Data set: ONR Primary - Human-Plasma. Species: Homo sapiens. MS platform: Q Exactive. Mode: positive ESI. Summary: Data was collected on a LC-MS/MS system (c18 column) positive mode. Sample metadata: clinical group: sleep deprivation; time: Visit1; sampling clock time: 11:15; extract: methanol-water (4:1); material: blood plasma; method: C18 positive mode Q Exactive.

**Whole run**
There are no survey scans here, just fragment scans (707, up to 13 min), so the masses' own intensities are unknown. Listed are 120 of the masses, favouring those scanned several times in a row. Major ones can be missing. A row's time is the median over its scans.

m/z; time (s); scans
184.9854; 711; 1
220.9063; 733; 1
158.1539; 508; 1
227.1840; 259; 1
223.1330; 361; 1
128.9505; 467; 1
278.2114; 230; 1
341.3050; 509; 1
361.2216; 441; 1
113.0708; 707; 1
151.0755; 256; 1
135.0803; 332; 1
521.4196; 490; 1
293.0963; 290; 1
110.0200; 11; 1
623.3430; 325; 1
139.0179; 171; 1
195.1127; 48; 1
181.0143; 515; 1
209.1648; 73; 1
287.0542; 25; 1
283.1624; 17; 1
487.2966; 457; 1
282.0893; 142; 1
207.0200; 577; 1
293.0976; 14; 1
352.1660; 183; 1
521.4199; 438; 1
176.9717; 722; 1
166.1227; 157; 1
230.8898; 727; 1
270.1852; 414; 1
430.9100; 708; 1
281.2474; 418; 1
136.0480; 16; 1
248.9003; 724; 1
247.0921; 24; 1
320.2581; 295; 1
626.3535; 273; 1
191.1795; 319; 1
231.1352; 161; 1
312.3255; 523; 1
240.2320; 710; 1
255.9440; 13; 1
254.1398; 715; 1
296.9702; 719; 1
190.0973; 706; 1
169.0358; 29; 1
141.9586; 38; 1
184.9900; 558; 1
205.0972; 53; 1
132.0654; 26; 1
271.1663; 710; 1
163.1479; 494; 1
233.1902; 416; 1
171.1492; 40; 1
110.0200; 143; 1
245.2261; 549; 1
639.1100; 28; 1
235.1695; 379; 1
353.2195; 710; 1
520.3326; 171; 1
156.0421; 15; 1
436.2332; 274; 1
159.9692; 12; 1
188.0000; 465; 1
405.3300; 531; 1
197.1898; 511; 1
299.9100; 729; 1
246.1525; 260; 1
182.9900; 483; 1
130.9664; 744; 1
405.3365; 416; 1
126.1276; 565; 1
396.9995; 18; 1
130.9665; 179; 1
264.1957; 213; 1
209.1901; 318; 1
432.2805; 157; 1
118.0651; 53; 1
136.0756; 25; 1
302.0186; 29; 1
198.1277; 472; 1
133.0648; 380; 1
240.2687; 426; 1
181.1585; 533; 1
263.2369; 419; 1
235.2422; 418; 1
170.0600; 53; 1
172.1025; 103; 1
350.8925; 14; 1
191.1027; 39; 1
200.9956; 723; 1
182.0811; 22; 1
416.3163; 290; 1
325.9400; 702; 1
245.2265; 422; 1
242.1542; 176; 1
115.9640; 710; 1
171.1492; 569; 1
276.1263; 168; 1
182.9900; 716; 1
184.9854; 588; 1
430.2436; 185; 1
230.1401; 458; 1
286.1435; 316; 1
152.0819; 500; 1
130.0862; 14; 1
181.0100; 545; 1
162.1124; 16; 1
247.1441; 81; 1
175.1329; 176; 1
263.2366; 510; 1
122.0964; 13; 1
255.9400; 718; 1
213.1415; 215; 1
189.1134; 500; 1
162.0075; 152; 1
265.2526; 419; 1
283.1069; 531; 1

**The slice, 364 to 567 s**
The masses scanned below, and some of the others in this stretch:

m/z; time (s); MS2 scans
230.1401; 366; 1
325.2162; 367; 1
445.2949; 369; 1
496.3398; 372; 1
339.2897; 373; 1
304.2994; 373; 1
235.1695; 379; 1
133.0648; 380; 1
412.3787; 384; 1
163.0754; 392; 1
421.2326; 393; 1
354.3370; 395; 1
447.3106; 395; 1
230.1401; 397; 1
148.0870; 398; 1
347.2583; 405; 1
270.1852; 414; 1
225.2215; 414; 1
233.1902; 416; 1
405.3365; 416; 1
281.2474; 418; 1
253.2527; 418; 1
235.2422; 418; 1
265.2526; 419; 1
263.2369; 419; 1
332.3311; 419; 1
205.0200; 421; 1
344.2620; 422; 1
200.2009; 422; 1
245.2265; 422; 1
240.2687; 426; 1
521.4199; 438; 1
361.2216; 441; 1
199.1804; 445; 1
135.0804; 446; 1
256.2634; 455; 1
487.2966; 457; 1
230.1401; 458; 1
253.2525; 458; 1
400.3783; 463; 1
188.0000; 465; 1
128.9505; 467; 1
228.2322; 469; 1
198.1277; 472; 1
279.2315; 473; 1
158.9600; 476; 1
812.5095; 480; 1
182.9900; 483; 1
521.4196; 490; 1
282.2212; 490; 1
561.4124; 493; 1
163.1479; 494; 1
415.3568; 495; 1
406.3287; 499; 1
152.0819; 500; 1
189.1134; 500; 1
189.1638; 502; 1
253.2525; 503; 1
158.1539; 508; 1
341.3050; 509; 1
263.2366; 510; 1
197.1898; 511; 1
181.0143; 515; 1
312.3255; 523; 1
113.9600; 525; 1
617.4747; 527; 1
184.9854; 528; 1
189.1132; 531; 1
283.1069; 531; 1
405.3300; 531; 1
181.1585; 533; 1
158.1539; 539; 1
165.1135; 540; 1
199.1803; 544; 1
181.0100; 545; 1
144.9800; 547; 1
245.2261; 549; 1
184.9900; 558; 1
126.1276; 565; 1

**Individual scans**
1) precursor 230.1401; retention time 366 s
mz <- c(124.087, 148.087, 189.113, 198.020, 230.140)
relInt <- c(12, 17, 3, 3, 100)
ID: The ion is C12H16N5+. Confidence 0.93.
Peak assignments:
  230.140 C12H16N5+ (precursor)
  189.113 C10H13N4+ loss of C2H3N
  148.087 C8H10N3+ loss of C4H6N2
  124.087 C6H10N3+

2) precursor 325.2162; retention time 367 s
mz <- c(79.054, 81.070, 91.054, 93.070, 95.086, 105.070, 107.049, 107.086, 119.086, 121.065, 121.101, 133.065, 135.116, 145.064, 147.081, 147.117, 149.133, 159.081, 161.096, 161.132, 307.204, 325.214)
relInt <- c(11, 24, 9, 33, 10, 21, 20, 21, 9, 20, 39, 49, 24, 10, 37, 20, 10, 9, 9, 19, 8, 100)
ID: The ion is C22H29O2+. Confidence 1.00.
Peak assignments:
  325.214 C22H29O2+ (precursor)
  161.132 C12H17+
  161.096 C11H13O+
  159.081 C11H11O+
  149.133 C11H17+
  147.117 C11H15+
  147.081 C10H11O+
  145.064 C10H9O+
  135.116 C10H15+
  133.065 C9H9O+
  121.101 C9H13+
  121.065 C8H9O+
  119.086 C9H11+
  107.086 C8H11+
  107.049 C7H7O+
  105.070 C8H9+
  95.086 C7H11+
  93.070 C7H9+
  91.054 C7H7+
  81.070 C6H9+
  79.054 C6H7+

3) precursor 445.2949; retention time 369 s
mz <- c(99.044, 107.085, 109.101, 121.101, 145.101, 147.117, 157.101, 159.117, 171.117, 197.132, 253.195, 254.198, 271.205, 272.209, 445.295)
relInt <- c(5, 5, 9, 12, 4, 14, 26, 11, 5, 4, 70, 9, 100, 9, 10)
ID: The ion is C27H41O5+. Confidence 1.00.
Peak assignments:
  445.295 C27H41O5+ (precursor)
  271.205 C19H27O+
  253.195 C19H25+
  197.132 C15H17+
  171.117 C13H15+
  159.117 C12H15+
  157.101 C12H13+
  147.117 C11H15+
  145.101 C11H13+
  121.101 C9H13+
  109.101 C8H13+
  107.085 C8H11+
  99.044 C5H7O2+

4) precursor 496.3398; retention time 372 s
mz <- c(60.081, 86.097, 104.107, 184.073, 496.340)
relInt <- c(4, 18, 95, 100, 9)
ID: Level 3: LPC 16:0 | C24H50NO7P | [M+H]+. Branching and the place of the chain on the backbone are not determined.
Peak assignments:
  496.340 C24H51NO7P+ (precursor)
  184.073 C5H15NO4P+
  104.107 C5H14NO+
  86.097 C5H12N+
  60.081 C3H10N+

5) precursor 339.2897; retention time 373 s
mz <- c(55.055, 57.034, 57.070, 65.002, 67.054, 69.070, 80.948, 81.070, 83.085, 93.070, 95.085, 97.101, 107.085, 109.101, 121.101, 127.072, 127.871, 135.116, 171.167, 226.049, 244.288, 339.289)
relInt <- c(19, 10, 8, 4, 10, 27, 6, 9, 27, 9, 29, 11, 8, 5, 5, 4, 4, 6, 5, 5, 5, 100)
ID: The ion is C21H39O3+. Confidence 1.00. Class: Glycerolipids.
Peak assignments:
  339.289 C21H39O3+ (precursor)
  135.116 C10H15+
  121.101 C9H13+
  109.101 C8H13+
  107.085 C8H11+
  97.101 C7H13+
  95.085 C7H11+
  93.070 C7H9+
  83.085 C6H11+
  81.070 C6H9+
  69.070 C5H9+
  67.054 C5H7+
  65.002 C4HO+
  57.070 C4H9+
  57.034 C3H5O+
  55.055 C4H7+

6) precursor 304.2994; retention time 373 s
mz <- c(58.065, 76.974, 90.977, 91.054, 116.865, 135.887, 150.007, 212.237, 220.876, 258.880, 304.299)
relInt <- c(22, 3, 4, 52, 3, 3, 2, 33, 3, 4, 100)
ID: [M]+ of C21H38N: Benzododecinium, CCCCCCCCCCCC[N+](C)(C)Cc1ccccc1, or an isomer much like it. Confidence 0.95.
Peak assignments:
  304.299 C21H38N+ (precursor)
  212.237 C14H30N+ loss of C7H8
  91.054 C7H7+
  58.065 C3H8N+

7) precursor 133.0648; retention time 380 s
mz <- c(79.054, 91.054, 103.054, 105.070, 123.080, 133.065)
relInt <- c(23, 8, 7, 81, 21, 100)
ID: The ion is C9H9O+. Confidence 1.00.
Peak assignments:
  133.065 C9H9O+ (precursor)
  105.070 C8H9+ loss of CO
  103.054 C8H7+ loss of CH2O
  91.054 C7H7+ loss of C2H2O
  79.054 C6H7+ loss of C3H2O

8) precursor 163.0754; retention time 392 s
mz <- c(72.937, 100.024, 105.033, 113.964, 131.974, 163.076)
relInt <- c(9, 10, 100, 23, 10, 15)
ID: The ion is C10H11O2+. Confidence 0.92.
Peak assignments:
  163.076 C10H11O2+ (precursor)
  105.033 C7H5O+ loss of C3H6O

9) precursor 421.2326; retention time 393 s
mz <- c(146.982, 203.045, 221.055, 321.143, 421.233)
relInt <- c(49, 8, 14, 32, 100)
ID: C18H39NaO7P+; most likely C18H39O7P as [M+Na]+. No structure assigned. Confidence 1.00.
Peak assignments:
  421.233 C18H39NaO7P+ (precursor)
  321.143 C12H27NaO6P+
  221.055 C6H15NaO5P+
  203.045 C6H13NaO4P+
  146.982 C2H5NaO4P+
Candidates for C18H39O7P [M+Na]+, with the chance of each:
  Tri(butoxyethyl)phosphate, CCCCOCCOP(=O)(OCCOCCCC)OCCOCCCC 0.17
  not listed 0.83

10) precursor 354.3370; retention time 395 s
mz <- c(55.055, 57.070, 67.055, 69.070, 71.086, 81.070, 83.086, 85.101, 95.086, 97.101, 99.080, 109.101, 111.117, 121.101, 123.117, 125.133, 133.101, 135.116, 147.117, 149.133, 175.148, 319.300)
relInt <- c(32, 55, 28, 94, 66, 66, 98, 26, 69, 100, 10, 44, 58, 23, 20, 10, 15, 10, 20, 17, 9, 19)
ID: Level 3: related to FA 22:1 amide, with +O (+15.9949 Da). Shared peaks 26, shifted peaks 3. So [M+H]+ of C22H43NO2. Suggests an extra oxygen (hydroxylated or oxidized form). The link is tentative.
Peak assignments:
  319.300 C22H39O+ loss of H2O + NH3
  149.133 C11H17+
  135.116 C10H15+
  125.133 C9H17+
  123.117 C9H15+
  121.101 C9H13+
  111.117 C8H15+
  109.101 C8H13+
  99.080 C6H11O+
  97.101 C7H13+
  95.086 C7H11+
  85.101 C6H13+
  83.086 C6H11+
  81.070 C6H9+
  71.086 C5H11+
  69.070 C5H9+
  67.055 C5H7+
  57.070 C4H9+
  55.055 C4H7+

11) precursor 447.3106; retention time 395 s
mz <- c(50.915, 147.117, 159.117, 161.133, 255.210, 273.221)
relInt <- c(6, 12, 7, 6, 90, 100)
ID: The ion is C27H43O5+. Confidence 1.00. Class: Steroids and steroid derivatives.
Peak assignments:
  273.221 C19H29O+
  255.210 C19H27+
  161.133 C12H17+
  159.117 C12H15+
  147.117 C11H15+

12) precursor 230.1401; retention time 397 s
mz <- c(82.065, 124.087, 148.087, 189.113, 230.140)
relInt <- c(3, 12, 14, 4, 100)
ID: The ion is C12H16N5+. Confidence 0.99.
Peak assignments:
  230.140 C12H16N5+ (precursor)
  189.113 C10H13N4+ loss of C2H3N
  148.087 C8H10N3+ loss of C4H6N2
  124.087 C6H10N3+
  82.065 C5H8N+

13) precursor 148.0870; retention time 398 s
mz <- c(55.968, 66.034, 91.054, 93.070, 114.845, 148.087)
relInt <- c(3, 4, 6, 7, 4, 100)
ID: The ion is C8H10N3+. Possibly formed in the source. Confidence 0.97.
Peak assignments:
  148.087 C8H10N3+ (precursor)
  93.070 C7H9+ loss of CHN3
  91.054 C7H7+ loss of CH3N3
  66.034 C4H4N+ loss of C4H6N2

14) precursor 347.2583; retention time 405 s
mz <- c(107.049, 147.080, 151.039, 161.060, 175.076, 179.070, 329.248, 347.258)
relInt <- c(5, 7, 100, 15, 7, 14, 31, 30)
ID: C22H35O3+; most likely C22H34O3 as [M+H]+. No structure assigned. Confidence 0.70.
Peak assignments:
  347.258 C22H35O3+ (precursor)
  329.248 C22H33O2+ loss of H2O
  179.070 C10H11O3+
  175.076 C11H11O2+
  161.060 C10H9O2+
  151.039 C8H7O3+
  147.080 C10H11O+
  107.049 C7H7O+

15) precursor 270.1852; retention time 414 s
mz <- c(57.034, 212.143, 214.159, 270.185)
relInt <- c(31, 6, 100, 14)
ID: C18H24NO+; most likely C18H23NO as [M+H]+. No structure assigned. Confidence 0.96.
Peak assignments:
  270.185 C18H24NO+ (precursor)
  214.159 C15H20N+ loss of C3H4O
  212.143 C15H18N+ loss of C3H6O
  57.034 C3H5O+

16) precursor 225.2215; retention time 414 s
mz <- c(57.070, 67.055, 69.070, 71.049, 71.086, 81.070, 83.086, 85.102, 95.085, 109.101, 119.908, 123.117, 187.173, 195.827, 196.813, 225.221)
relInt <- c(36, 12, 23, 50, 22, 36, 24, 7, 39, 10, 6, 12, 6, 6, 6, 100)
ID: The ion is C15H29O+. Confidence 1.00.
Peak assignments:
  225.221 C15H29O+ (precursor)
  123.117 C9H15+
  109.101 C8H13+
  95.085 C7H11+
  85.102 C6H13+
  83.086 C6H11+
  81.070 C6H9+
  71.086 C5H11+
  71.049 C4H7O+
  69.070 C5H9+
  67.055 C5H7+
  57.070 C4H9+

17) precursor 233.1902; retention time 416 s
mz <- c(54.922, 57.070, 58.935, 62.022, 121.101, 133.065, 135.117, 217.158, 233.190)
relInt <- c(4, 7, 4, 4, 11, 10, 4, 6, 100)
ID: The ion is C16H25O+. Confidence 1.00.
Peak assignments:
  233.190 C16H25O+ (precursor)
  217.158 C15H21O+ loss of CH4
  135.117 C10H15+ loss of C6H10O
  133.065 C9H9O+
  121.101 C9H13+
  57.070 C4H9+

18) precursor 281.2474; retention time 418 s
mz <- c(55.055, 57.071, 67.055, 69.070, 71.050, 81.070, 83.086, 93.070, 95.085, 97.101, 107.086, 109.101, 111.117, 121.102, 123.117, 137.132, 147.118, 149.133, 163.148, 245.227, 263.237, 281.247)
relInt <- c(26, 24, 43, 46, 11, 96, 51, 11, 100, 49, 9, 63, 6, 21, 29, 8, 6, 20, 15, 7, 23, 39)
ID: The ion is C18H33O2+. Confidence 1.00.
Peak assignments:
  281.247 C18H33O2+ (precursor)
  263.237 C18H31O+ loss of H2O
  163.148 C12H19+
  149.133 C11H17+
  137.132 C10H17+
  123.117 C9H15+
  121.102 C9H13+
  111.117 C8H15+
  109.101 C8H13+
  107.086 C8H11+
  97.101 C7H13+
  95.085 C7H11+
  93.070 C7H9+
  83.086 C6H11+
  81.070 C6H9+
  71.050 C4H7O+
  69.070 C5H9+
  67.055 C5H7+
  57.071 C4H9+
  55.055 C4H7+

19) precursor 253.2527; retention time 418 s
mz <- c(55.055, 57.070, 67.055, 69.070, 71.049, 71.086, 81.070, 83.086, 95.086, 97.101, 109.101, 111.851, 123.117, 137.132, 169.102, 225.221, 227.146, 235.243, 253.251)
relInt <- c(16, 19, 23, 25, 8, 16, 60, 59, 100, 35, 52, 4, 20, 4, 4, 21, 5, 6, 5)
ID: The ion is C17H33O+. Confidence 1.00.
Peak assignments:
  253.251 C17H33O+ (precursor)
  225.221 C15H29O+ loss of C2H4
  137.132 C10H17+
  123.117 C9H15+
  109.101 C8H13+
  97.101 C7H13+
  95.086 C7H11+
  83.086 C6H11+
  81.070 C6H9+
  71.086 C5H11+
  71.049 C4H7O+
  69.070 C5H9+
  67.055 C5H7+
  57.070 C4H9+
  55.055 C4H7+

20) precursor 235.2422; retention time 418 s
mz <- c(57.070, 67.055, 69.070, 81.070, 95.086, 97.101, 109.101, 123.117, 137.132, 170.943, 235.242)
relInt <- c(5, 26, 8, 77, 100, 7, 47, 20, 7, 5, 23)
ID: The ion is C17H31+. Confidence 1.00.
Peak assignments:
  235.242 C17H31+ (precursor)
  137.132 C10H17+ loss of C7H14
  123.117 C9H15+
  109.101 C8H13+
  97.101 C7H13+
  95.086 C7H11+
  81.070 C6H9+
  69.070 C5H9+
  67.055 C5H7+
  57.070 C4H9+
Candidates, with the chance of each:
  heptadeca-8,10-dien-7-ol, CCCCCCC=CC=CC(O)CCCCCC as [M+H-H2O]+ 0.13
  heptadeca-9,11-dien-8-ol, CCCCCC=CC=CC(O)CCCCCCC as [M+H-H2O]+ 0.13
  heptadeca-7,9-dien-6-ol, CCCCCCCC=CC=CC(O)CCCCC as [M+H-H2O]+ 0.13
  3Z,6Z,9Z-Heptadecatriene, CCC=CCC=CCC=CCCCCCCC as [M+H]+ 0.08
  not listed 0.53

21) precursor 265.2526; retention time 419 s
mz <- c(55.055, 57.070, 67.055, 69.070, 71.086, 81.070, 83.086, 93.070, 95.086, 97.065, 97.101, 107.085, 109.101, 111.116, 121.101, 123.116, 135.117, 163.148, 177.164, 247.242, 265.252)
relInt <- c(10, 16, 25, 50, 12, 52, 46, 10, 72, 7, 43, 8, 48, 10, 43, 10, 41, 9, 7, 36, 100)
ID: C18H34O2, seen as [M+H-H2O]+: FA 18:1.
Peak assignments:
  265.252 C18H33O+ (precursor)
  247.242 C18H31+ loss of H2O
  177.164 C13H21+ loss of C5H12O
  163.148 C12H19+
  135.117 C10H15+
  123.116 C9H15+
  121.101 C9H13+
  111.116 C8H15+
  109.101 C8H13+
  107.085 C8H11+
  97.101 C7H13+
  97.065 C6H9O+
  95.086 C7H11+
  93.070 C7H9+
  83.086 C6H11+
  81.070 C6H9+
  71.086 C5H11+
  69.070 C5H9+
  67.055 C5H7+
  57.070 C4H9+
  55.055 C4H7+

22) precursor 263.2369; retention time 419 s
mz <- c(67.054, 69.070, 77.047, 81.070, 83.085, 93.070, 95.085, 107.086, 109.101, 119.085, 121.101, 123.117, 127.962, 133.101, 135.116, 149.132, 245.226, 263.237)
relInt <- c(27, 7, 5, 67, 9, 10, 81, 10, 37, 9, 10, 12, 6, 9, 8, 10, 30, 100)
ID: The ion is C18H31O+. Confidence 1.00. Class: Fatty Acyls.
Peak assignments:
  263.237 C18H31O+ (precursor)
  245.226 C18H29+ loss of H2O
  149.132 C11H17+
  135.116 C10H15+
  133.101 C10H13+
  123.117 C9H15+
  121.101 C9H13+
  119.085 C9H11+
  109.101 C8H13+
  107.086 C8H11+
  95.085 C7H11+
  93.070 C7H9+
  83.085 C6H11+
  81.070 C6H9+
  69.070 C5H9+
  67.054 C5H7+

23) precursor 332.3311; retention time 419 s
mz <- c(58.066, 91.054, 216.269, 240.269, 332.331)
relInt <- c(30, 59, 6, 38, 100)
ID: [M]+ of C23H42N: Benzyl-dimethyl-tetradecylammonium, CCCCCCCCCCCCCC[N+](C)(C)Cc1ccccc1, or an isomer much like it. Confidence 0.96.
Peak assignments:
  332.331 C23H42N+ (precursor)
  240.269 C16H34N+ loss of C7H8
  91.054 C7H7+
  58.066 C3H8N+

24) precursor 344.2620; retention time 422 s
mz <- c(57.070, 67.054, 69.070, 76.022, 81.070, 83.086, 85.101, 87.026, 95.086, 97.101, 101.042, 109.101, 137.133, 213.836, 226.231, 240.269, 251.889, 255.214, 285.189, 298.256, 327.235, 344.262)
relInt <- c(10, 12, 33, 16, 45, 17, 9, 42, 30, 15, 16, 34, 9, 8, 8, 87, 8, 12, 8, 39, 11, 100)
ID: C19H38NO2S+; most likely C19H37NO2S as [M+H]+. No structure assigned. Confidence 0.94.
Peak assignments:
  344.262 C19H38NO2S+ (precursor)
  327.235 C19H35O2S+ loss of NH3
  298.256 C18H36NS+ loss of CH2O2
  285.189 C16H29O2S+ loss of C3H9N
  255.214 C16H31S+ loss of C3H7NO2
  240.269 C16H34N+
  137.133 C10H17+
  109.101 C8H13+
  101.042 C5H9S+
  97.101 C7H13+
  95.086 C7H11+
  87.026 C4H7S+
  85.101 C6H13+
  83.086 C6H11+
  81.070 C6H9+
  76.022 C2H6NS+
  69.070 C5H9+
  67.054 C5H7+
  57.070 C4H9+
Candidates for C19H37NO2S [M+H]+, with the chance of each:
  CCCCCCCCCCCCCCCC1NC(C(=O)O)CS1 (in silico) 0.21
  not listed 0.79

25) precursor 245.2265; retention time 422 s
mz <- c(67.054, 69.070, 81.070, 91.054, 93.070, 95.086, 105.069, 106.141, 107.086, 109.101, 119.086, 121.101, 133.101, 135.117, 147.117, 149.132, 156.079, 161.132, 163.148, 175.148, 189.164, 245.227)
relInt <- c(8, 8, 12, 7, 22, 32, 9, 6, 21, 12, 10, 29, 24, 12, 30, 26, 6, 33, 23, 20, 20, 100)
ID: The ion is C18H29+. Possibly formed in the source. Confidence 1.00.
Peak assignments:
  245.227 C18H29+ (precursor)
  189.164 C14H21+ loss of C4H8
  175.148 C13H19+ loss of C5H10
  163.148 C12H19+ loss of C6H10
  161.132 C12H17+ loss of C6H12
  149.132 C11H17+ loss of C7H12
  147.117 C11H15+ loss of C7H14
  135.117 C10H15+
  133.101 C10H13+
  121.101 C9H13+
  119.086 C9H11+
  109.101 C8H13+
  107.086 C8H11+
  105.069 C8H9+
  95.086 C7H11+
  93.070 C7H9+
  91.054 C7H7+
  81.070 C6H9+
  69.070 C5H9+
  67.054 C5H7+

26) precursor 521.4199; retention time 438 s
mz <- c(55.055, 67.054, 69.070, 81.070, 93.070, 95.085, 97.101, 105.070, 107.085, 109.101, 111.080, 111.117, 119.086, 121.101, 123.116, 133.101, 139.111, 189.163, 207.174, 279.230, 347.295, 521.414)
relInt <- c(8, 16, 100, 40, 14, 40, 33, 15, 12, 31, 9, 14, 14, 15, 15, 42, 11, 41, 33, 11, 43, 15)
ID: The ion is C32H57O5+. Confidence 0.93.
Peak assignments:
  521.414 C32H57O5+ (precursor)
  347.295 C23H39O2+
  207.174 C14H23O+
  189.163 C14H21+
  139.111 C9H15O+
  133.101 C10H13+
  123.116 C9H15+
  121.101 C9H13+
  119.086 C9H11+
  111.117 C8H15+
  111.080 C7H11O+
  109.101 C8H13+
  107.085 C8H11+
  105.070 C8H9+
  97.101 C7H13+
  95.085 C7H11+
  93.070 C7H9+
  81.070 C6H9+
  69.070 C5H9+
  67.054 C5H7+
  55.055 C4H7+

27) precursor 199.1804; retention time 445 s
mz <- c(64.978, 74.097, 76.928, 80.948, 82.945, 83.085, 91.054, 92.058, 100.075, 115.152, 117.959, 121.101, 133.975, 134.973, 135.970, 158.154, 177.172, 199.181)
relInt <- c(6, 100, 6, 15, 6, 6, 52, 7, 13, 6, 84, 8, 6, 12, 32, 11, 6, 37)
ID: C11H23N2O+; most likely C11H22N2O as [M+H]+. No structure assigned. Confidence 0.93.
Peak assignments:
  199.181 C11H23N2O+ (precursor)
  158.154 C9H20NO+ loss of C2H3N
  121.101 C9H13+
  100.075 C5H10NO+ loss of C6H13N
  91.054 C7H7+
  83.085 C6H11+
  74.097 C4H12N+
Candidates for C11H22N2O [M+H]+, with the chance of each:
  3-cyclohexyl-1,1-diethylurea, CCN(CC)C(=O)NC1CCCCC1 0.38
  not listed 0.62

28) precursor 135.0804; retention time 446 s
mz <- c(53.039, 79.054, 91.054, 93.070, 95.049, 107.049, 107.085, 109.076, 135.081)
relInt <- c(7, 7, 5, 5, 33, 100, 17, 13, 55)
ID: The ion is C9H11O+. Confidence 1.00. Class: Phenol ethers.
Peak assignments:
  135.081 C9H11O+ (precursor)
  107.085 C8H11+ loss of CO
  107.049 C7H7O+ loss of C2H4
  95.049 C6H7O+ loss of C3H4
  93.070 C7H9+ loss of C2H2O
  91.054 C7H7+ loss of C2H4O
  79.054 C6H7+ loss of C3H4O
  53.039 C4H5+ loss of C5H6O

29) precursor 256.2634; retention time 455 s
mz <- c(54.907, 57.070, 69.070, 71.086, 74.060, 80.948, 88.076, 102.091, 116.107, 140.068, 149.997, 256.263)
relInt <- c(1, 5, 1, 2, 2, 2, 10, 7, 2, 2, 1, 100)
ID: [M+H]+ of C16H33NO: Palmitamide, CCCCCCCCCCCCCCCC(N)=O, or an isomer much like it. Confidence 0.92. Class: Fatty Acyls.
Peak assignments:
  256.263 C16H34NO+ (precursor)
  116.107 C6H14NO+
  102.091 C5H12NO+
  88.076 C4H10NO+
  74.060 C3H8NO+
  71.086 C5H11+
  69.070 C5H9+
  57.070 C4H9+

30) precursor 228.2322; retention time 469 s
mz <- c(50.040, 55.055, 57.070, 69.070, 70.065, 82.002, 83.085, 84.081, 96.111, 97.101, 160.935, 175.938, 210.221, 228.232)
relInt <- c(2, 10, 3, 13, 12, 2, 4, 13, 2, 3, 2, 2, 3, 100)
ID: The ion is C14H30NO+. Confidence 1.00.
Peak assignments:
  228.232 C14H30NO+ (precursor)
  210.221 C14H28N+ loss of H2O
  97.101 C7H13+
  84.081 C5H10N+
  83.085 C6H11+
  70.065 C4H8N+
  69.070 C5H9+
  57.070 C4H9+
  55.055 C4H7+

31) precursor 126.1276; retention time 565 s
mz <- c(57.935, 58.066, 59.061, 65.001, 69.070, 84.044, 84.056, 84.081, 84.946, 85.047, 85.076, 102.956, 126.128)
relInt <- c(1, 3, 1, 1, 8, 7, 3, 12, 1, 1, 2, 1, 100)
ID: The ion is C8H16N+. Confidence 0.99.
Peak assignments:
  126.128 C8H16N+ (precursor)
  84.081 C5H10N+ loss of C3H6
  69.070 C5H9+ loss of C3H7N
  58.066 C3H8N+ loss of C5H8

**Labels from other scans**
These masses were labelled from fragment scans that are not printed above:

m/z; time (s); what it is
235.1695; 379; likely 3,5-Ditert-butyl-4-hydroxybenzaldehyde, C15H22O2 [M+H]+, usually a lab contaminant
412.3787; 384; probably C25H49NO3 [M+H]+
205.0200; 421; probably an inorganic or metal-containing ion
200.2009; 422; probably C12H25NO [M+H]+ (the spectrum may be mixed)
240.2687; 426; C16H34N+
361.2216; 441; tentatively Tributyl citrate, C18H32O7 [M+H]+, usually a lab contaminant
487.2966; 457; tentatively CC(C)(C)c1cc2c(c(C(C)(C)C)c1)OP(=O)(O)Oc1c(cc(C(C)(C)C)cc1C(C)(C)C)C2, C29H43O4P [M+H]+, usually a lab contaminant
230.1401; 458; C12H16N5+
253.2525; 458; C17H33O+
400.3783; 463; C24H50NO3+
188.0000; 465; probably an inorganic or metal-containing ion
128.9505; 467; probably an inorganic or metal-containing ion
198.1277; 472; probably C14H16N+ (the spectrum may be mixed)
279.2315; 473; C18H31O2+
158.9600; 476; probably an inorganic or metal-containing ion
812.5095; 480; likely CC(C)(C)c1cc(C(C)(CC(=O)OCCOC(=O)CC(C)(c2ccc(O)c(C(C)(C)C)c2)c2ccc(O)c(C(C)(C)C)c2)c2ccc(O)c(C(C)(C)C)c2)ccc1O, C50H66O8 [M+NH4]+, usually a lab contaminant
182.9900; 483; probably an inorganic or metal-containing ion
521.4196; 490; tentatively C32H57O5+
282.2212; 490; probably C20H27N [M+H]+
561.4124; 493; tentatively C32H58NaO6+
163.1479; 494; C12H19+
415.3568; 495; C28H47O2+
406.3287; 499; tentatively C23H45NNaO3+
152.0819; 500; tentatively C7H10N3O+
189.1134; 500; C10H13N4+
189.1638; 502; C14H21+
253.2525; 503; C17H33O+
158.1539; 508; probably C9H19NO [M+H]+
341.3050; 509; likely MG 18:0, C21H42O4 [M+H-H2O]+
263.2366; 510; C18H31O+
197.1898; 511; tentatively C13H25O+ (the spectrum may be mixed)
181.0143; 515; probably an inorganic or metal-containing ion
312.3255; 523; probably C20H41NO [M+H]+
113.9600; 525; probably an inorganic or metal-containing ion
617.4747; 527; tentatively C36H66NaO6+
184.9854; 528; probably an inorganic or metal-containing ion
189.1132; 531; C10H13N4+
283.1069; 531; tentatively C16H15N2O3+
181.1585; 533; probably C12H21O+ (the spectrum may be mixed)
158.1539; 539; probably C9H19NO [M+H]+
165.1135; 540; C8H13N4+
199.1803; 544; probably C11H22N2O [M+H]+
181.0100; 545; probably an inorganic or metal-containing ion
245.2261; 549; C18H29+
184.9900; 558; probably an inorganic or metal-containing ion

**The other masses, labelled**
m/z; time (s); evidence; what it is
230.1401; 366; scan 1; C12H16N5+
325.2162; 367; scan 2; C22H29O2+
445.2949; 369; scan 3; C27H41O5+
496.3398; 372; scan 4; LPC 16:0, C24H50NO7P [M+H]+
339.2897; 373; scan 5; C21H39O3+
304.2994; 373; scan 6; Benzododecinium or an isomer, C21H38N [M]+, usually a lab contaminant
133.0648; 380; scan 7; C9H9O+
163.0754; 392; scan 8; C10H11O2+
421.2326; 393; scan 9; probably C18H39O7P [M+Na]+
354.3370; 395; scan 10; probably C22H43NO2 [M+H]+
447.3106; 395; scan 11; C27H43O5+
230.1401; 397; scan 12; C12H16N5+
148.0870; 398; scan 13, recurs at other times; C8H10N3+ (perhaps background, or a peak's tail)
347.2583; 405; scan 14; probably C22H34O3 [M+H]+
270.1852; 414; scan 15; probably C18H23NO [M+H]+
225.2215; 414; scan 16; C15H29O+
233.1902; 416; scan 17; C16H25O+
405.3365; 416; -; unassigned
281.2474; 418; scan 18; C18H33O2+
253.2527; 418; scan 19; C17H33O+
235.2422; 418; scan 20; C17H31+
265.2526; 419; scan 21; putatively FA 18:1, C18H34O2 [M+H-H2O]+
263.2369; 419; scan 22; C18H31O+
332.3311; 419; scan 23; Benzyl-dimethyl-tetradecylammonium or an isomer, C23H42N [M]+, usually a lab contaminant
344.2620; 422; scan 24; probably C19H37NO2S [M+H]+
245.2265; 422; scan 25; C18H29+
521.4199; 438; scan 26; C32H57O5+
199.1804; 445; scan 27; probably C11H22N2O [M+H]+
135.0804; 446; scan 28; C9H11O+
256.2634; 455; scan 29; Palmitamide or an isomer, C16H33NO [M+H]+, usually a lab contaminant
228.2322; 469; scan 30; C14H30NO+
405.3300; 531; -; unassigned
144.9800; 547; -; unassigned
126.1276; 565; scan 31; C8H16N+